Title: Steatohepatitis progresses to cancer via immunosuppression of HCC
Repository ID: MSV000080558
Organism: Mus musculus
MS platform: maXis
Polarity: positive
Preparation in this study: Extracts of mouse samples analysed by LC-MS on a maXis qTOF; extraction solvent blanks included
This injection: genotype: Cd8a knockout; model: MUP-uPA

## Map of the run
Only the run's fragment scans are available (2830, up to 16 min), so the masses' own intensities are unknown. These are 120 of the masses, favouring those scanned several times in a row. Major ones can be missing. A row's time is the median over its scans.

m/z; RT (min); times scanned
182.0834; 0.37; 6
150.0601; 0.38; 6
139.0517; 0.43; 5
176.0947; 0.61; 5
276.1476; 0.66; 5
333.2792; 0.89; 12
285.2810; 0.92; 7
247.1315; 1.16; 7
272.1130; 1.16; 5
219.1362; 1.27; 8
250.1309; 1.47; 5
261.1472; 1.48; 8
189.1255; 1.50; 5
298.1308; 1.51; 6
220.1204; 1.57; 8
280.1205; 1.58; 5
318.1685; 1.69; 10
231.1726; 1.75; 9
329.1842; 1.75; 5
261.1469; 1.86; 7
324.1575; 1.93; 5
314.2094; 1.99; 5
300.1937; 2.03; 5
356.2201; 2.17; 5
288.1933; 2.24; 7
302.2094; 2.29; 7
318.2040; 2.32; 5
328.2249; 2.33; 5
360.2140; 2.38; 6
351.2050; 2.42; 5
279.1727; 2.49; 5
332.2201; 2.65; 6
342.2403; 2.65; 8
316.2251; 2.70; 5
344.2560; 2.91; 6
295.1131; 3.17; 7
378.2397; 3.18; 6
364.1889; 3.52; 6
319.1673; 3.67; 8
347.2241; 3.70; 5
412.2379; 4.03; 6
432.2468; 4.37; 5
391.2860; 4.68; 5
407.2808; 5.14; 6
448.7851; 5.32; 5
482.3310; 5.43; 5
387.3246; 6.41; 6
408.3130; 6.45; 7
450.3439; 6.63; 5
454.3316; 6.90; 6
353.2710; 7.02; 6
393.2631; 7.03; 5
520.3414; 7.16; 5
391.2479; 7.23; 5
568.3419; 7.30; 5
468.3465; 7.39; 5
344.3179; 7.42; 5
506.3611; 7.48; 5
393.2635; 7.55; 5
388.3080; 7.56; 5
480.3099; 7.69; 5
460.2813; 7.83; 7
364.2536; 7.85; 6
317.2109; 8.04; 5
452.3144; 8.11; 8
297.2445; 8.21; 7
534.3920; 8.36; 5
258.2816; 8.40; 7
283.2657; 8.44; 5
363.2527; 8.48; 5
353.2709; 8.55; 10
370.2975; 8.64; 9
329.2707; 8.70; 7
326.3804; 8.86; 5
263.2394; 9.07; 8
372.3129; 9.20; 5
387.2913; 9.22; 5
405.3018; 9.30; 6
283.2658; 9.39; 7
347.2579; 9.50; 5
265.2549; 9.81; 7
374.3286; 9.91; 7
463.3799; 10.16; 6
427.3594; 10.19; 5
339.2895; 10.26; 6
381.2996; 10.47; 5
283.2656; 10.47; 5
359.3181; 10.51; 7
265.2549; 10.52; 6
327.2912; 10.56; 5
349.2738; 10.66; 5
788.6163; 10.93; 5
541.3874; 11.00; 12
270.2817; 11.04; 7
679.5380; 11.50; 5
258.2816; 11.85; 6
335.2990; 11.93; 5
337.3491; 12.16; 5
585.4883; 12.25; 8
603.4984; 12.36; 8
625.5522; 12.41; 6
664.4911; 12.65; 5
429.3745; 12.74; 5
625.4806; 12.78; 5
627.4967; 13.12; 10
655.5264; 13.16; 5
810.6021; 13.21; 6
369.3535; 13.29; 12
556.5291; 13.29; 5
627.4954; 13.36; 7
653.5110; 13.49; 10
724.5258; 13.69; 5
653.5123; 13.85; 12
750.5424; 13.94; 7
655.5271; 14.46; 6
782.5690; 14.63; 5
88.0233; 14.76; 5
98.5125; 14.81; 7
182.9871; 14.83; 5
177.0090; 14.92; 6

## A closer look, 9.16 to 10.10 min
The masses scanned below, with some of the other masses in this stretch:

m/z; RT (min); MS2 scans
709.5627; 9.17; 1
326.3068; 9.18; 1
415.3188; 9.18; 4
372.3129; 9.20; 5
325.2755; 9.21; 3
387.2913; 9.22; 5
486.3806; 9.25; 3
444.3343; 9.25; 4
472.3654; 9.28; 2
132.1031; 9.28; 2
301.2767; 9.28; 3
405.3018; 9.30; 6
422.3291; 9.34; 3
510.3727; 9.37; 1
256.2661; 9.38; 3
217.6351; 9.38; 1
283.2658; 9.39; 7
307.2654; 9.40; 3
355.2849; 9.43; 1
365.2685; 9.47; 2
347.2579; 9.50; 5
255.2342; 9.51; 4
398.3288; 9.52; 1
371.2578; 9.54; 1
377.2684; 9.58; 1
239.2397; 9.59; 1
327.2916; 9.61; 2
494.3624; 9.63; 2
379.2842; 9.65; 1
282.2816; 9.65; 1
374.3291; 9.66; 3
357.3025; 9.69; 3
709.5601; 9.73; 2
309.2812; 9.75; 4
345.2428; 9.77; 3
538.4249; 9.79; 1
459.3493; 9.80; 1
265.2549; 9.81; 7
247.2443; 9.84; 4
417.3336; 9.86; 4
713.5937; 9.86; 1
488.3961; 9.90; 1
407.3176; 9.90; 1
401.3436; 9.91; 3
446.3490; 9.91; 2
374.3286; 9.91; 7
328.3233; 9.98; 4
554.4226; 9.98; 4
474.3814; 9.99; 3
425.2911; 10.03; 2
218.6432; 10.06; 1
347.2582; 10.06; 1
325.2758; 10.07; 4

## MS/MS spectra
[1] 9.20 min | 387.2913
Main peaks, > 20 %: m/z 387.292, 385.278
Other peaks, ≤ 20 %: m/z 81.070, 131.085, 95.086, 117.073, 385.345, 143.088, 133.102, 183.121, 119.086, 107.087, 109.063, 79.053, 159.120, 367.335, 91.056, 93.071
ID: Ion formula C25H39O3+; adduct and structure open.

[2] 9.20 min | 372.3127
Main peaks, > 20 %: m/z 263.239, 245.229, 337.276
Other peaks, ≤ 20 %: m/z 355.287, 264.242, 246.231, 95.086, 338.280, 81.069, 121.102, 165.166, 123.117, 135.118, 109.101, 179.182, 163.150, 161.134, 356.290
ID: Ion formula C21H42NO4+; adduct and structure open. Class: Fatty Acyls.
Annotated peaks:
  355.287 C21H39O4+ loss of NH3
  337.276 C21H37O3+ loss of H2O + NH3
  263.239 C18H31O+
  245.229 C18H29+
  165.166 C12H21+
  163.150 C12H19+
  135.118 C10H15+
  123.117 C9H15+
  121.102 C9H13+
  109.101 C8H13+
  95.086 C7H11+
  81.069 C6H9+

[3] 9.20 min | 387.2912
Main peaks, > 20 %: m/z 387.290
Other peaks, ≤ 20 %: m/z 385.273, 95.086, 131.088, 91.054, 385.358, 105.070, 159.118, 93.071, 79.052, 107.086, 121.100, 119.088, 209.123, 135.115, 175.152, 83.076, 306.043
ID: Tentative composition C25H39O3+.

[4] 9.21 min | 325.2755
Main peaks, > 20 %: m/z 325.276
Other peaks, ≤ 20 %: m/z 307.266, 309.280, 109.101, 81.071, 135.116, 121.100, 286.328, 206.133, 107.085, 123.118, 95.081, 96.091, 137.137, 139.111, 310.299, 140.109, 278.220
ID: Ion formula C20H37O3+; adduct and structure open.

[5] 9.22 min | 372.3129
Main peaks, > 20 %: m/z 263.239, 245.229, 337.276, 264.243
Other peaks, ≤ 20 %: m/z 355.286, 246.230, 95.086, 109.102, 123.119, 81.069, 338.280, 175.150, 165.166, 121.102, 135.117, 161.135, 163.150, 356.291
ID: Ion formula C21H42NO4+; adduct and structure open.
Annotated peaks:
  355.286 C21H39O4+ loss of NH3
  337.276 C21H37O3+ loss of H2O + NH3
  263.239 C18H31O+
  245.229 C18H29+
  175.150 C13H19+
  165.166 C12H21+
  163.150 C12H19+
  161.135 C12H17+
  135.117 C10H15+
  123.119 C9H15+
  121.102 C9H13+
  109.102 C8H13+
  95.086 C7H11+
  81.069 C6H9+

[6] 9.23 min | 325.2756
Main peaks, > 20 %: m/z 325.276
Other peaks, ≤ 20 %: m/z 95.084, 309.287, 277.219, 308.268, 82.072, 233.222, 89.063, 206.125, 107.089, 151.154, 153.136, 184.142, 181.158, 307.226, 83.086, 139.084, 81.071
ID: Tentative composition C20H37O3+. A better scan would help confirm this.

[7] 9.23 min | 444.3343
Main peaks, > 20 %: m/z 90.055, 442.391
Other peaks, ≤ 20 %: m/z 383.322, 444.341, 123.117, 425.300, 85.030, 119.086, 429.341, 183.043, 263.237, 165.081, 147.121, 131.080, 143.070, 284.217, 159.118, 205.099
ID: Tentative composition C24H46NO6+. A better scan would help confirm this.
Annotated peaks:
  263.237 C18H31O+ loss of C6H15NO5
  159.118 C12H15+
  143.070 C7H11O3+
  123.117 C9H15+
  119.086 C9H11+
  90.055 C3H8NO2+
  85.030 C4H5O2+

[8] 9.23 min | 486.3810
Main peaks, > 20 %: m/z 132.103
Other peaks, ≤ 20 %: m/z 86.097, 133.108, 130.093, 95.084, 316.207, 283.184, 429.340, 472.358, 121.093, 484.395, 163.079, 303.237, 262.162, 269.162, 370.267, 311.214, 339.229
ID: Tentative composition C27H52NO6+.
Annotated peaks:
  132.103 C6H14NO2+
  86.097 C5H12N+

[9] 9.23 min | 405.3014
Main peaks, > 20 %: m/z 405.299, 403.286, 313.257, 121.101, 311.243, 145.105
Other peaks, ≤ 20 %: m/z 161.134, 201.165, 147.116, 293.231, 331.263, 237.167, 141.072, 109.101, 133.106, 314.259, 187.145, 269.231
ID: Ion formula C25H41O4+; adduct and structure open. A better scan would help confirm this.

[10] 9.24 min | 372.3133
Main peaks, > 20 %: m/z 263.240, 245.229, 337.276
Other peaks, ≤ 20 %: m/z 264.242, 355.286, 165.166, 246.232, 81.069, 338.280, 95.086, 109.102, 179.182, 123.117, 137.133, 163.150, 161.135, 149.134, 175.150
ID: Ion C21H42NO4+, likely [M+NH4]+ of C21H38O4; structure open.
Annotated peaks:
  355.286 C21H39O4+ loss of NH3
  337.276 C21H37O3+ loss of H2O + NH3
  263.240 C18H31O+
  245.229 C18H29+
  165.166 C12H21+
  163.150 C12H19+
  149.134 C11H17+
  137.133 C10H17+
  123.117 C9H15+
  109.102 C8H13+
  95.086 C7H11+
  81.069 C6H9+

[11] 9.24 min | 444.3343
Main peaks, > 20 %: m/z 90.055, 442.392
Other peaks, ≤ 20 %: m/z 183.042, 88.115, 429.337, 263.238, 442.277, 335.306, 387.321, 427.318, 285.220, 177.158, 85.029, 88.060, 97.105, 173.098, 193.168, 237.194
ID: Tentative composition C24H46NO6+. A better scan would help confirm this.
Annotated peaks:
  263.238 C18H31O+ loss of C6H15NO5
  90.055 C3H8NO2+

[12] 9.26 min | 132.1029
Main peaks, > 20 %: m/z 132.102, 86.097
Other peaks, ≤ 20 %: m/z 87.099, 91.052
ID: Ion C6H14NO2+, likely [M+H]+ of C6H13NO2; structure open. Class: Carboxylic acids and derivatives.
Possible structures for C6H13NO2 [M+H]+ (probability):
  0.07 2-(propylamino)propanoic acid, CCCNC(C)C(=O)O
  0.07 Leucine, CC(C)CC(N)C(=O)O
  0.86 something else
Annotated peaks:
  132.102 precursor
  86.097 C5H12N+ loss of CH2O2

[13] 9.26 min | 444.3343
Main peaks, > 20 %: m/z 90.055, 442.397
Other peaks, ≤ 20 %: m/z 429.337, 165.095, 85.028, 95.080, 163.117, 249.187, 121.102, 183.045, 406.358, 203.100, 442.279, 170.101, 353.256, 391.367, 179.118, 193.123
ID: Tentative composition C24H46NO6+.
Annotated peaks:
  121.102 C9H13+
  90.055 C3H8NO2+
  85.028 C4H5O2+

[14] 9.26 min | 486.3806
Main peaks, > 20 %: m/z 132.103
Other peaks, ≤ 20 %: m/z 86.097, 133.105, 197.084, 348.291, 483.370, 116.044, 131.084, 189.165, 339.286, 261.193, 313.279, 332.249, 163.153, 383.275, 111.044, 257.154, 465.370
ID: Tentative composition C27H52NO6+.
Annotated peaks:
  132.103 C6H14NO2+
  86.097 C5H12N+

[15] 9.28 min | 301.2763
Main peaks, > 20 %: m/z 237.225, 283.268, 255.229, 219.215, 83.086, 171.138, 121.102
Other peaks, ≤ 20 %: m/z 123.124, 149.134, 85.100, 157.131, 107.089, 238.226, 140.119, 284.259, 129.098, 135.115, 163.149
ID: Tentative composition C18H37O3+.

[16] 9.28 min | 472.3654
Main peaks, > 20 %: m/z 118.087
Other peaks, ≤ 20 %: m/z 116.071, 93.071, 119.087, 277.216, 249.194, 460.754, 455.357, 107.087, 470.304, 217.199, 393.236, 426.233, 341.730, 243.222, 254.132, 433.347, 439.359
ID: Tentative composition C26H50NO6+.
Annotated peaks:
  119.087 C9H11+
  118.087 C5H12NO2+
  116.071 C5H10NO2+
  107.087 C8H11+
  93.071 C7H9+

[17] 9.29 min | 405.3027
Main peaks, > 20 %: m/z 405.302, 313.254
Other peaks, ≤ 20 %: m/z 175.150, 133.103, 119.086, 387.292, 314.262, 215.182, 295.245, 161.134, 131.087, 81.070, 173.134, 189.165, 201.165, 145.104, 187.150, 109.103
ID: Ion formula C25H41O4+; adduct and structure open. Class: Glycerolipids. A better scan would help confirm this.
Annotated peaks:
  405.302 precursor
  387.292 C25H39O3+ loss of H2O
  313.254 C22H33O+ loss of C3H8O3
  295.245 C22H31+
  215.182 C16H23+ loss of C9H18O4
  201.165 C15H21+
  189.165 C14H21+
  187.150 C14H19+
  175.150 C13H19+
  173.134 C13H17+
  161.134 C12H17+
  133.103 C10H13+
  131.087 C10H11+
  119.086 C9H11+
  109.103 C8H13+
  81.070 C6H9+

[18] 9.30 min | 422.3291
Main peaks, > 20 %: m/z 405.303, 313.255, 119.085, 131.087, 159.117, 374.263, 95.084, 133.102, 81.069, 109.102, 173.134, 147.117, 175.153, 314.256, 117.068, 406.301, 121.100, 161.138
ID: Ion C25H44NO4+, likely [M+NH4]+ of C25H40O4; structure open. Class: Glycerolipids.
Annotated peaks:
  405.303 C25H41O4+ loss of NH3
  313.255 C22H33O+
  173.134 C13H17+
  159.117 C12H15+
  147.117 C11H15+
  133.102 C10H13+
  131.087 C10H11+
  119.085 C9H11+
  109.102 C8H13+
  81.069 C6H9+

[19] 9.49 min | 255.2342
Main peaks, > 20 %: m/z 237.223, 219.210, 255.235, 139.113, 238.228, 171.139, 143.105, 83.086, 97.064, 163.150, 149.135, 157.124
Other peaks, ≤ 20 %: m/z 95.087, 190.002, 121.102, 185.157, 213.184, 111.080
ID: Ion formula C16H31O2+; adduct and structure open.
Annotated peaks:
  255.235 precursor
  237.223 C16H29O+ loss of H2O
  219.210 C16H27+ loss of 2 H2O
  171.139 C10H19O2+ loss of C6H12
  157.124 C9H17O2+ loss of C7H14
  139.113 C9H15O+ loss of C7H16O
  121.102 C9H13+
  111.080 C7H11O+ loss of C9H20O
  97.064 C6H9O+ loss of C10H22O
  95.087 C7H11+ loss of C9H20O2
  83.086 C6H11+ loss of C10H20O2

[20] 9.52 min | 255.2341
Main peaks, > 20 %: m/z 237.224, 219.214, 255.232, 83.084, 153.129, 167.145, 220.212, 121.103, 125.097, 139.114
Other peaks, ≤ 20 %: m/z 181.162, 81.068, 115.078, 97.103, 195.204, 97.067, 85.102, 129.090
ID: Ion formula C16H31O2+; adduct and structure open.
Annotated peaks:
  255.232 precursor
  237.224 C16H29O+ loss of H2O
  167.145 C11H19O+ loss of C5H12O
  153.129 C10H17O+ loss of C6H14O
  139.114 C9H15O+ loss of C7H16O
  125.097 C8H13O+ loss of C8H18O
  121.103 C9H13+
  97.103 C7H13+ loss of C9H18O2
  97.067 C6H9O+ loss of C10H22O
  85.102 C6H13+ loss of C10H18O2

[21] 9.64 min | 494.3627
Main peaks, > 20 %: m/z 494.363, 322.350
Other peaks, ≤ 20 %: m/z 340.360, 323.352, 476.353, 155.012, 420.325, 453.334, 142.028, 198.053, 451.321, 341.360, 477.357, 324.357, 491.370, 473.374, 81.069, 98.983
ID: C25H52NO6P, seen as [M+H]+: LPE O-20:1. Double-bond position and branching are not determined. Class: ether lysophosphatidylethanolamine.
Annotated peaks:
  494.363 precursor
  476.353 C25H51NO5P+ loss of H2O
  420.325 C22H47NO4P+ loss of C3H6O2
  340.360 C22H46NO+ loss of C3H7O5P
  322.350 C22H44N+ loss of C3H9O6P
  198.053 C5H13NO5P+

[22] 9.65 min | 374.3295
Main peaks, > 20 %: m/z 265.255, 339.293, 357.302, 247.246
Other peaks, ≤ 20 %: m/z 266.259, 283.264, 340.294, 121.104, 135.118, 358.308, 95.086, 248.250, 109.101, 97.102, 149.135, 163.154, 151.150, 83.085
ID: Lipid MG 18:1 (C21H40O4, [M+NH4]+); chains and positions are not fixed.
Annotated peaks:
  357.302 C21H41O4+ loss of NH3
  339.293 C21H39O3+ loss of H2O + NH3
  283.264 C18H35O2+ loss of C3H9NO2
  265.255 C18H33O+
  135.118 C10H15+
  109.101 C8H13+
  97.102 C7H13+
  95.086 C7H11+
  83.085 C6H11+

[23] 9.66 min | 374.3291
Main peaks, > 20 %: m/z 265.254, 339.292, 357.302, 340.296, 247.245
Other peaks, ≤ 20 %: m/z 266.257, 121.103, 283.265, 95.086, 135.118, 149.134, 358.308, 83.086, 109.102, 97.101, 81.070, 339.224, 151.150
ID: Lipid MG 18:1 (C21H40O4, [M+NH4]+); chains and positions are not fixed.
Annotated peaks:
  357.302 C21H41O4+ loss of NH3
  339.292 C21H39O3+ loss of H2O + NH3
  283.265 C18H35O2+ loss of C3H9NO2
  265.254 C18H33O+
  247.245 C18H31+
  149.134 C11H17+
  135.118 C10H15+
  121.103 C9H13+
  109.102 C8H13+
  97.101 C7H13+
  95.086 C7H11+
  83.086 C6H11+
  81.070 C6H9+

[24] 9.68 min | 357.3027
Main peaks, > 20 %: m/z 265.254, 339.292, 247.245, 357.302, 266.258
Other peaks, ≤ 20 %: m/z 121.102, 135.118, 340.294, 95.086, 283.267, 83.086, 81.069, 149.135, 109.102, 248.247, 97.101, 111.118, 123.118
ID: Appears at about the same time as scan 22, and the two masses fit one molecule, C21H40O4, as [M+NH4]+ there and [M+H]+ here. C21H40O4, seen as [M+H]+: MG 18:1. Double-bond position and branching are not determined. (monoacylglycerol).
Annotated peaks:
  357.302 precursor
  339.292 C21H39O3+ loss of H2O
  265.254 C18H33O+ loss of C3H8O3
  247.245 C18H31+
  135.118 C10H15+
  123.118 C9H15+
  121.102 C9H13+
  111.118 C8H15+
  109.102 C8H13+
  97.101 C7H13+
  95.086 C7H11+
  83.086 C6H11+

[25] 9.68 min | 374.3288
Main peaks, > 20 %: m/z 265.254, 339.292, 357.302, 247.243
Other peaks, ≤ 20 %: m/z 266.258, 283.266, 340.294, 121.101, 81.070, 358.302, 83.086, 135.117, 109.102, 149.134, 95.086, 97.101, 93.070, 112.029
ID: Lipid MG 18:1 (C21H40O4, [M+NH4]+); chains and positions are not fixed.
Annotated peaks:
  357.302 C21H41O4+ loss of NH3
  339.292 C21H39O3+ loss of H2O + NH3
  283.266 C18H35O2+ loss of C3H9NO2
  265.254 C18H33O+
  247.243 C18H31+
  149.134 C11H17+
  135.117 C10H15+
  121.101 C9H13+
  109.102 C8H13+
  97.101 C7H13+
  95.086 C7H11+
  93.070 C7H9+
  83.086 C6H11+
  81.070 C6H9+

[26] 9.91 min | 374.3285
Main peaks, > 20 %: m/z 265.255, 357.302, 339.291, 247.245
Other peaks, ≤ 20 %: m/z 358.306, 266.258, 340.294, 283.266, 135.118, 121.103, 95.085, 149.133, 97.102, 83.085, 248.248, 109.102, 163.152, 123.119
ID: Lipid MG 18:1 (C21H40O4, [M+NH4]+); chains and positions are not fixed.
Annotated peaks:
  357.302 C21H41O4+ loss of NH3
  339.291 C21H39O3+ loss of H2O + NH3
  283.266 C18H35O2+ loss of C3H9NO2
  265.255 C18H33O+
  247.245 C18H31+
  149.133 C11H17+
  135.118 C10H15+
  121.103 C9H13+
  95.085 C7H11+

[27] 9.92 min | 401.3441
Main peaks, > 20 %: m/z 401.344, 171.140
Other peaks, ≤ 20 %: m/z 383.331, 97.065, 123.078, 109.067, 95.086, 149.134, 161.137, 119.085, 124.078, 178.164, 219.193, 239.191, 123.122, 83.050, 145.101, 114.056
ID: Ion formula C27H45O2+; adduct and structure open. Class: Steroids and steroid derivatives.
Annotated peaks:
  401.344 precursor
  383.331 C27H43O+ loss of H2O
  171.140 C10H19O2+
  149.134 C11H17+
  145.101 C11H13+
  119.085 C9H11+
  97.065 C6H9O+
  95.086 C7H11+
  83.050 C5H7O+

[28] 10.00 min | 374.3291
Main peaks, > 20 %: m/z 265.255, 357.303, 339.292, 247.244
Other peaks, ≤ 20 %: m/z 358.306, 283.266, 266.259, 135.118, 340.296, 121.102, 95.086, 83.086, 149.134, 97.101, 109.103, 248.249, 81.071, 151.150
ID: Lipid MG 18:1 (C21H40O4, [M+NH4]+); chains and positions are not fixed.
Annotated peaks:
  357.303 C21H41O4+ loss of NH3
  339.292 C21H39O3+ loss of H2O + NH3
  283.266 C18H35O2+ loss of C3H9NO2
  265.255 C18H33O+
  247.244 C18H31+
  149.134 C11H17+
  135.118 C10H15+
  121.102 C9H13+
  109.103 C8H13+
  97.101 C7H13+
  95.086 C7H11+
  83.086 C6H11+

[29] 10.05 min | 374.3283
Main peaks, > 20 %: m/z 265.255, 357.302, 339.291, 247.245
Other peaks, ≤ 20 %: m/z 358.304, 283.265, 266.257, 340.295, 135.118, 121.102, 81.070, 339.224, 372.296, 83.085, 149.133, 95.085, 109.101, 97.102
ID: Lipid MG 18:1 (C21H40O4, [M+NH4]+); chains and positions are not fixed.
Annotated peaks:
  357.302 C21H41O4+ loss of NH3
  339.291 C21H39O3+ loss of H2O + NH3
  283.265 C18H35O2+ loss of C3H9NO2
  265.255 C18H33O+
  247.245 C18H31+
  149.133 C11H17+
  135.118 C10H15+
  121.102 C9H13+
  109.101 C8H13+
  97.102 C7H13+
  95.085 C7H11+
  83.085 C6H11+
  81.070 C6H9+

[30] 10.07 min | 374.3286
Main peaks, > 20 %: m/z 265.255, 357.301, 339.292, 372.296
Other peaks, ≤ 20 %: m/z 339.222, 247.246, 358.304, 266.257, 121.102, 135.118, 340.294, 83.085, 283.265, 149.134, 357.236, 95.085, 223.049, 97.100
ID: Lipid MG 18:1 (C21H40O4, [M+NH4]+); chains and positions are not fixed.
Annotated peaks:
  357.301 C21H41O4+ loss of NH3
  339.292 C21H39O3+ loss of H2O + NH3
  283.265 C18H35O2+ loss of C3H9NO2
  265.255 C18H33O+
  149.134 C11H17+
  135.118 C10H15+
  121.102 C9H13+
  97.100 C7H13+
  95.085 C7H11+
  83.085 C6H11+

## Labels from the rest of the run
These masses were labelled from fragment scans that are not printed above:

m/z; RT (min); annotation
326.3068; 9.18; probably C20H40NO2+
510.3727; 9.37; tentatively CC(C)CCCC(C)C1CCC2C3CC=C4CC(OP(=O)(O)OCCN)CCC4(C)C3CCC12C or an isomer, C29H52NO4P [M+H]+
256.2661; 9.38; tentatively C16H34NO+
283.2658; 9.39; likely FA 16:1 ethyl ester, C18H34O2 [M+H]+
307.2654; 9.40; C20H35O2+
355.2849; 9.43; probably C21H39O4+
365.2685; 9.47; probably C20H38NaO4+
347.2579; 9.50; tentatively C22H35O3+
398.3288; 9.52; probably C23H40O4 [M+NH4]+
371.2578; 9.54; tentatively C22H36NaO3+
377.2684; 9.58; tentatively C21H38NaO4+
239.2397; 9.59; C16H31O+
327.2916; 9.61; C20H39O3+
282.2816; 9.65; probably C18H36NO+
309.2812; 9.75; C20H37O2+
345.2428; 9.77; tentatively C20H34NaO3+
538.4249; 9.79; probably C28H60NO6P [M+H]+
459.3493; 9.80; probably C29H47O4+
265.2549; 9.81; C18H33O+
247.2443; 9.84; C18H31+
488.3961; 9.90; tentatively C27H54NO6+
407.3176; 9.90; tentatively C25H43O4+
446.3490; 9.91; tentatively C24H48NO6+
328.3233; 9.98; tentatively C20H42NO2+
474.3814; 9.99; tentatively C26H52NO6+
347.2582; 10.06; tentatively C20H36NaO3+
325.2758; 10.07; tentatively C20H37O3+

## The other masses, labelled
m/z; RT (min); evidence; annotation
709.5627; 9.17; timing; probably [2M+H]+ of the molecule that gives 372.3129 (C21H38O4)
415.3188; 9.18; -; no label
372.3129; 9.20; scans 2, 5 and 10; probably C21H38O4 [M+NH4]+
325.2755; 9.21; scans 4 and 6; probably C20H37O3+
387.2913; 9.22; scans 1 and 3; probably C25H39O3+
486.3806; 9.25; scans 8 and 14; tentatively C27H52NO6+
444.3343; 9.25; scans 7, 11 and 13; tentatively C24H46NO6+
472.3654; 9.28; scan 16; tentatively C26H50NO6+
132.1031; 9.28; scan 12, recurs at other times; probably C6H13NO2 [M+H]+ (perhaps background, or a peak's tail)
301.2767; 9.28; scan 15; tentatively C18H37O3+
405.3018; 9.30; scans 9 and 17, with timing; probably [M+H]+ of the molecule that gives 422.3291 (C25H40O4)
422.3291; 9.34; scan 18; probably C25H40O4 [M+NH4]+
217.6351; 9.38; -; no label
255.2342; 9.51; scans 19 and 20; C16H31O2+
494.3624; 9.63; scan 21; putatively LPE O-20:1, C25H52NO6P [M+H]+
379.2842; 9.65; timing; probably [M+Na]+ of the molecule that gives 357.3025 (putatively MG 18:1)
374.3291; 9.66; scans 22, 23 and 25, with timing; probably [M+NH4]+ of the molecule that gives 357.3025 (putatively MG 18:1)
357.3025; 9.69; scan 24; putatively MG 18:1, C21H40O4 [M+H]+
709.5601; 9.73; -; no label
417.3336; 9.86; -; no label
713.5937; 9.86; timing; probably [2M+H]+ of the molecule that gives 374.3286 (MG 18:1)
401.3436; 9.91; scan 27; C27H45O2+
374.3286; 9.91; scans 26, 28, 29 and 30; MG 18:1, C21H40O4 [M+NH4]+
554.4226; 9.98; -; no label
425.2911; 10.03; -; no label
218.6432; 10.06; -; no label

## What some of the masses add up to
- At 9.20 min, 2 masses probably come from one molecule, C21H38O4: 372.3129 [M+NH4]+ and 709.5627 [2M+H]+.
- At 9.34 min, 2 masses probably come from one molecule, C25H40O4: 422.3291 [M+NH4]+ and 405.3018 [M+H]+.
- At 9.69 min, 3 masses probably come from one molecule, putatively MG 18:1 (C21H40O4): 357.3025 [M+H]+, 379.2842 [M+Na]+ and 374.3291 [M+NH4]+.
- At 9.91 min, 2 masses probably come from one molecule, MG 18:1 (C21H40O4): 374.3286 [M+NH4]+ and 713.5937 [2M+H]+.